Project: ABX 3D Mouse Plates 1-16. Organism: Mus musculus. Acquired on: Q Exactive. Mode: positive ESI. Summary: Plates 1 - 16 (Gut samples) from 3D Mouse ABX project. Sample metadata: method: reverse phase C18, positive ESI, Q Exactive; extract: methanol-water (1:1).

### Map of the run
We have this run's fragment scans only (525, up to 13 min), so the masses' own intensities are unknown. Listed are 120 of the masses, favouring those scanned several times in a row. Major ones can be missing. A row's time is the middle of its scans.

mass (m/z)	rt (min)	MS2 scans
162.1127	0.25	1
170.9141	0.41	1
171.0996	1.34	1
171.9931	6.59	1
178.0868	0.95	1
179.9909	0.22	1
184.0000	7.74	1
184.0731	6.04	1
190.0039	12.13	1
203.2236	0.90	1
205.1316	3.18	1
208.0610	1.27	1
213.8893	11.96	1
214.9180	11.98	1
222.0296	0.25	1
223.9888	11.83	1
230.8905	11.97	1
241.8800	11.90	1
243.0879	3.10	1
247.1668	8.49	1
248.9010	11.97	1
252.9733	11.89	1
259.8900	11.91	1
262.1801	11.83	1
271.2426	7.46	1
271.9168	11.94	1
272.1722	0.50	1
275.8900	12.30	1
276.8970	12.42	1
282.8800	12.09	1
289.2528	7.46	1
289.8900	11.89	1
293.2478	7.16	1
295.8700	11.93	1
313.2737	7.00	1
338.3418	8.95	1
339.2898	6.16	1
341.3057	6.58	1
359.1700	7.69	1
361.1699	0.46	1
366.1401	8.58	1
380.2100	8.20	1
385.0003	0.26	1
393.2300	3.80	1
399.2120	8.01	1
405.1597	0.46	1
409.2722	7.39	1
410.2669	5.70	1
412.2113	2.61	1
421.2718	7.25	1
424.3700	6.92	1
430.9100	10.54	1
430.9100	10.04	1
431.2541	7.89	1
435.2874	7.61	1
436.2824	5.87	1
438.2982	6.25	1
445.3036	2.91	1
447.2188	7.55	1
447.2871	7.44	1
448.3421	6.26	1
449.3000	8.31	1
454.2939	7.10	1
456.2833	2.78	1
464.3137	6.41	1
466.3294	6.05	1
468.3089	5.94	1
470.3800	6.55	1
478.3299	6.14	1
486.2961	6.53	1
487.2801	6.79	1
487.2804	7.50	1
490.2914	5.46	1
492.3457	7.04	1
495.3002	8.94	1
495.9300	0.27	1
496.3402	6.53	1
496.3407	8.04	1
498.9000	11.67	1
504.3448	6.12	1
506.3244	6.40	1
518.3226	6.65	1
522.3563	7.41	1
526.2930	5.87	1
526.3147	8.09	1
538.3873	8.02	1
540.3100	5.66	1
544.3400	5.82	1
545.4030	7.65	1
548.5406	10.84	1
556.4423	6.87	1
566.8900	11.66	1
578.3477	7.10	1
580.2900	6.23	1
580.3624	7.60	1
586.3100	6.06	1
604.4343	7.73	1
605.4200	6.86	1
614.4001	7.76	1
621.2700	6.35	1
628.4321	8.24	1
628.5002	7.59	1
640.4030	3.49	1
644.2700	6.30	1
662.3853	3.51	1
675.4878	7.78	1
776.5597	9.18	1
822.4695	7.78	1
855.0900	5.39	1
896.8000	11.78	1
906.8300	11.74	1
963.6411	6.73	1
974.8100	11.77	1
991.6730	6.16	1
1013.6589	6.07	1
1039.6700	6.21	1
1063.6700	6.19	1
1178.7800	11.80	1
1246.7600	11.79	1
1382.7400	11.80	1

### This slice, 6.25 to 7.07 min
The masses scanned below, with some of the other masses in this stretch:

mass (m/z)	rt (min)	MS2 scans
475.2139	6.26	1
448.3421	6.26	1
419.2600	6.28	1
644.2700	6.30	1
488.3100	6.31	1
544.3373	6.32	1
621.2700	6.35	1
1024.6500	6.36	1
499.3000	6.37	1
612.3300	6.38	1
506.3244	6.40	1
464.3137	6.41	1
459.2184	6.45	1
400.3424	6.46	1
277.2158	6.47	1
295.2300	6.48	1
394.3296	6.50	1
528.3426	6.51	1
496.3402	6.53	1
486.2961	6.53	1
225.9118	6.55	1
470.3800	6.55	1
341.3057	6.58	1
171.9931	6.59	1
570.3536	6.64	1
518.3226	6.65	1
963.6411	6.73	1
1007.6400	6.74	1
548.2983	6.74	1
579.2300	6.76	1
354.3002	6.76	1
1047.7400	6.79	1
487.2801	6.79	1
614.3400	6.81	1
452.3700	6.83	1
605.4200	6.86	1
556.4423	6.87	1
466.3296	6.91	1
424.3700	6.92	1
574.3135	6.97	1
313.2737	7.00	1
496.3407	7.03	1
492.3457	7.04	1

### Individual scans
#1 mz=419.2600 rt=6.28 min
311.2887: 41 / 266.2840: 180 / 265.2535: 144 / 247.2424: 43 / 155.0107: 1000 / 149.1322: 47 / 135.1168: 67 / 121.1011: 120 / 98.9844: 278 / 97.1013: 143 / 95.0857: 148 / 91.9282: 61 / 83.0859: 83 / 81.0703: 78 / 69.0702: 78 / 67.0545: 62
Fragments with one fitting formula: 135.1168 C10H15+, 121.1011 C9H13+, 97.1013 C7H13+, 95.0857 C7H11+, 83.0859 C6H11+, 81.0703 C6H9+, 69.0702 C5H9+, 67.0545 C5H7+. No formula scored well. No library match.

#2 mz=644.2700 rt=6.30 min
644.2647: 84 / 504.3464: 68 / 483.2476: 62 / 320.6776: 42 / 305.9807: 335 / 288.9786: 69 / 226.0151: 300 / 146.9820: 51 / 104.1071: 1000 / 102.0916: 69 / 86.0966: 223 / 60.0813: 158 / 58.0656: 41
Fragments with one fitting formula: 104.1071 C5H14NO+, 102.0916 C5H12NO+, 86.0966 C5H12N+, 60.0813 C3H10N+. No formula scored well. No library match.

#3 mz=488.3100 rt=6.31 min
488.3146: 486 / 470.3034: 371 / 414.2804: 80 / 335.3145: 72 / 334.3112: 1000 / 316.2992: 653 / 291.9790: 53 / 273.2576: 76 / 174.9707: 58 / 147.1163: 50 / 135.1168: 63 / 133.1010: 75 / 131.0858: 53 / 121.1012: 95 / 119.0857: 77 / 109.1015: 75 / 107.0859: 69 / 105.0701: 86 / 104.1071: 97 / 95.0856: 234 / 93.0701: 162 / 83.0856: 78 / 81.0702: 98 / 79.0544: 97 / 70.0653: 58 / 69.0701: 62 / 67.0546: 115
Tentatively the lipid LPE O-18:1 (C23H48NO6P, [M+Na]+). Another ion of the same compound would help confirm this. Confidence 0.60.
Peak assignments:
- 67.0546 = C5H7+
- 69.0701 = C5H9+
- 70.0653 = C4H8N+
- 79.0544 = C6H7+
- 81.0702 = C6H9+
- 83.0856 = C6H11+
- 93.0701 = C7H9+
- 95.0856 = C7H11+
- 104.1071 = C5H14NO+
- 105.0701 = C8H9+
- 107.0859 = C8H11+
- 109.1015 = C8H13+
- 119.0857 = C9H11+
- 121.1012 = C9H13+
- 131.0858 = C10H11+
- 133.1010 = C10H13+
- 135.1168 = C10H15+
- 147.1163 = C11H15+
- 273.2576 = C20H33+
- 334.3112 = C22H40NO+
- 470.3034 = C23H46NNaO5P+ loss of H2O
- 488.3146 = C23H48NNaO6P+ precursor

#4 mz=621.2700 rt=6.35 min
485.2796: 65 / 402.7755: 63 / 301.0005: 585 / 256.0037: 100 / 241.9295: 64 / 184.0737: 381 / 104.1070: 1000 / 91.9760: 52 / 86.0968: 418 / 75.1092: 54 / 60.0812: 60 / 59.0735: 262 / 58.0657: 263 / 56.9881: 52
Fragments with one fitting formula: 104.1070 C5H14NO+, 86.0968 C5H12N+, 60.0812 C3H10N+, 58.0657 C3H8N+. No formula scored well. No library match.

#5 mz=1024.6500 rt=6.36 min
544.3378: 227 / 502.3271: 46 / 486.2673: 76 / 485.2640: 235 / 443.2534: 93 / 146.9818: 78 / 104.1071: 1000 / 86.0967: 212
Fragments with one fitting formula: 104.1071 C5H14NO+, 86.0967 C5H12N+. No formula scored well. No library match.

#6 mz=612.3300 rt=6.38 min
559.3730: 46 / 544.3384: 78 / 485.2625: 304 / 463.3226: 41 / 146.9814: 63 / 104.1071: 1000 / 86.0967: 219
Fragments with one fitting formula: 104.1071 C5H14NO+, 86.0967 C5H12N+. Tentative formulas, best first: C34H50N3O3S2+ 0.14. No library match.

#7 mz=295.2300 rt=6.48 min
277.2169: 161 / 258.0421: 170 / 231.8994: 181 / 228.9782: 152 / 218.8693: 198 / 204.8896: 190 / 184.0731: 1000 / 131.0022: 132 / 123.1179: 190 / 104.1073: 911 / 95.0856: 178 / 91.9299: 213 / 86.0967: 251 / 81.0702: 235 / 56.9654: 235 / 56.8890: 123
Fragments with one fitting formula: 95.0856 C7H11+, 86.0967 C5H12N+, 81.0702 C6H9+. No formula scored well. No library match.

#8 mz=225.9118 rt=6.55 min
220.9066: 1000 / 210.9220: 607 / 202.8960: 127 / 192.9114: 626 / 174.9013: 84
Reads as inorganic or metal-containing ion. Confidence 0.80.

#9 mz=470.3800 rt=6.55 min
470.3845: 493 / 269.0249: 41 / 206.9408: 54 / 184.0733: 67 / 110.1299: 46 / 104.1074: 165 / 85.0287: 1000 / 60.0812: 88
Fragments with one fitting formula: 104.1074 C5H14NO+, 85.0287 C4H5O2+, 60.0812 C3H10N+. No formula scored well. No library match.

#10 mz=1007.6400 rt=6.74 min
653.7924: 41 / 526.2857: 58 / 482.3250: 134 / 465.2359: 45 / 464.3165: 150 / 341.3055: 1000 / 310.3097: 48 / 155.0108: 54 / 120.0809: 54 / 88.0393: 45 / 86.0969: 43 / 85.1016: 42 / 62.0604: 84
Fragments with one fitting formula: 120.0809 C8H10N+, 62.0604 C2H8NO+. No formula scored well. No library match.

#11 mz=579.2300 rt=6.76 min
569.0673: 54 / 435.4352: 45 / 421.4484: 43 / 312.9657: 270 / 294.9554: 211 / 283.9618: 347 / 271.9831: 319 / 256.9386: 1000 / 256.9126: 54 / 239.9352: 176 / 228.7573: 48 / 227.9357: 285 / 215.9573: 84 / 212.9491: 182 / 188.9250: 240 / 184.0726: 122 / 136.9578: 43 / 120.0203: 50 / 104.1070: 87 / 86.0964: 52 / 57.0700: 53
Fragments with one fitting formula: 104.1070 C5H14NO+, 86.0964 C5H12N+, 57.0700 C4H9+. No formula scored well. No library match.

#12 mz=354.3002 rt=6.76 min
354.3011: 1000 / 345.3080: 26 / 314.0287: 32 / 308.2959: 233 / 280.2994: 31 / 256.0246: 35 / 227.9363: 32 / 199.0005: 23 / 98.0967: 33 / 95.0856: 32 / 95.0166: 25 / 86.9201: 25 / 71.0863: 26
Likely formula C21H39NO3 ([M+H]+, ion C21H40NO3+). Confidence 0.87.
Peak assignments:
- 71.0863 = C5H11+
- 95.0856 = C7H11+
- 98.0967 = C6H12N+
- 280.2994 = C19H38N+ loss of C2H2O3
- 308.2959 = C20H38NO+ loss of CH2O2
- 354.3011 = C21H40NO3+ precursor

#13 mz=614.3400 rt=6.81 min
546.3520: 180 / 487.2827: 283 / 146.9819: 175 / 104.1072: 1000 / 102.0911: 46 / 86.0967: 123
Fragments with one fitting formula: 104.1072 C5H14NO+, 86.0967 C5H12N+. No formula scored well. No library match.

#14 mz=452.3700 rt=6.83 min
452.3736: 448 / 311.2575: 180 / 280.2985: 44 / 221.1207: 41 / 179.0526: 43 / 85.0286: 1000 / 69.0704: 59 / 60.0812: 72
Fragments with one fitting formula: 85.0286 C4H5O2+, 69.0704 C5H9+, 60.0812 C3H10N+. No formula scored well. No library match.

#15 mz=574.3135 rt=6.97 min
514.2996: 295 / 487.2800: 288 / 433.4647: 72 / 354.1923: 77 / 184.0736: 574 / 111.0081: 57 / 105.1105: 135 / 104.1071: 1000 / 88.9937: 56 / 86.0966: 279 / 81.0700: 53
Likely formula C28H48NO9P ([M+H]+, ion C28H49NO9P+). Confidence 0.85.
Peak assignments:
- 81.0700 = C6H9+
- 86.0966 = C5H12N+
- 104.1071 = C5H14NO+
- 111.0081 = C5H3O3+
- 184.0736 = C5H15NO4P+
- 354.1923 = C18H28NO6+

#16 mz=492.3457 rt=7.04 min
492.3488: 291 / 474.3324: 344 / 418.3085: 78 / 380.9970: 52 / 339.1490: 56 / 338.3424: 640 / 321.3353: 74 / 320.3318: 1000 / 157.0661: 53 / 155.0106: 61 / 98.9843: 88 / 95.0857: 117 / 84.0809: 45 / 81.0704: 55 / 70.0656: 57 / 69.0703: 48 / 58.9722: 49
Likely the lipid LPE O-20:2 (C25H50NO6P, [M+H]+). Confidence 0.85.
Peak assignments:
- 69.0703 = C5H9+
- 70.0656 = C4H8N+
- 81.0704 = C6H9+
- 84.0809 = C5H10N+
- 95.0857 = C7H11+
- 98.9843 = H4O4P+
- 155.0106 = C3H8O5P+
- 320.3318 = C22H42N+
- 338.3424 = C22H44NO+
- 418.3085 = C22H45NO4P+ loss of C3H6O2
- 492.3488 = C25H51NO6P+ precursor

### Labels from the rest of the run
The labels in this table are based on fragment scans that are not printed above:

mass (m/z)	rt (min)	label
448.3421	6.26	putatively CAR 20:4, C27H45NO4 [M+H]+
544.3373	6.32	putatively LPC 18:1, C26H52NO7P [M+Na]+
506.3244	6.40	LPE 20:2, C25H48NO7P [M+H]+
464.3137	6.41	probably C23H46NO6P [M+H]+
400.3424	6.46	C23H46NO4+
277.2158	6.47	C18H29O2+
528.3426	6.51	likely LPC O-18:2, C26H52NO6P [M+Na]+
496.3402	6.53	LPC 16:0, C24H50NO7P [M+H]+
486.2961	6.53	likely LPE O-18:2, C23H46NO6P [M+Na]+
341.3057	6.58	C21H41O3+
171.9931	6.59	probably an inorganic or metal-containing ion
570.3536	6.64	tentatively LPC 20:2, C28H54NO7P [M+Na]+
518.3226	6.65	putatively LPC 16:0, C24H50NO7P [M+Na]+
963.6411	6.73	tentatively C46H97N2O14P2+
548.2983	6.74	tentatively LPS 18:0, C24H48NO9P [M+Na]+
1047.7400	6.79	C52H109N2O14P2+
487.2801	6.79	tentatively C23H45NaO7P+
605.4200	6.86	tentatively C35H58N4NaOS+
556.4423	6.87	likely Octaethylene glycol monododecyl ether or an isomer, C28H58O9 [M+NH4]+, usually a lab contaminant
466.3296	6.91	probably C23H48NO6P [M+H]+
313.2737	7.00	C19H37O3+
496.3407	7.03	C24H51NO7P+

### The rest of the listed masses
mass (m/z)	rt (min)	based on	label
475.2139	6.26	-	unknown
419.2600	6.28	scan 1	unknown
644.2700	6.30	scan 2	unknown
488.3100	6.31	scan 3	tentatively LPE O-18:1, C23H48NO6P [M+Na]+
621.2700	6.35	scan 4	unknown
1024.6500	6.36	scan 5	unknown
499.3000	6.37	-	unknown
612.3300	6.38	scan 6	unknown
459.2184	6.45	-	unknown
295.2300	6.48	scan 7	unknown
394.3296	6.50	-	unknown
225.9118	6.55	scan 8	probably an inorganic or metal-containing ion
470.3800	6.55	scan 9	unknown
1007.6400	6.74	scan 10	unknown
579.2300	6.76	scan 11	unknown
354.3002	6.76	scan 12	probably C21H39NO3 [M+H]+
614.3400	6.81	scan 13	unknown
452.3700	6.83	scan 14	unknown
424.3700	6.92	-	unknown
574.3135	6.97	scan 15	probably C28H48NO9P [M+H]+
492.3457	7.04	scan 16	likely LPE O-20:2, C25H50NO6P [M+H]+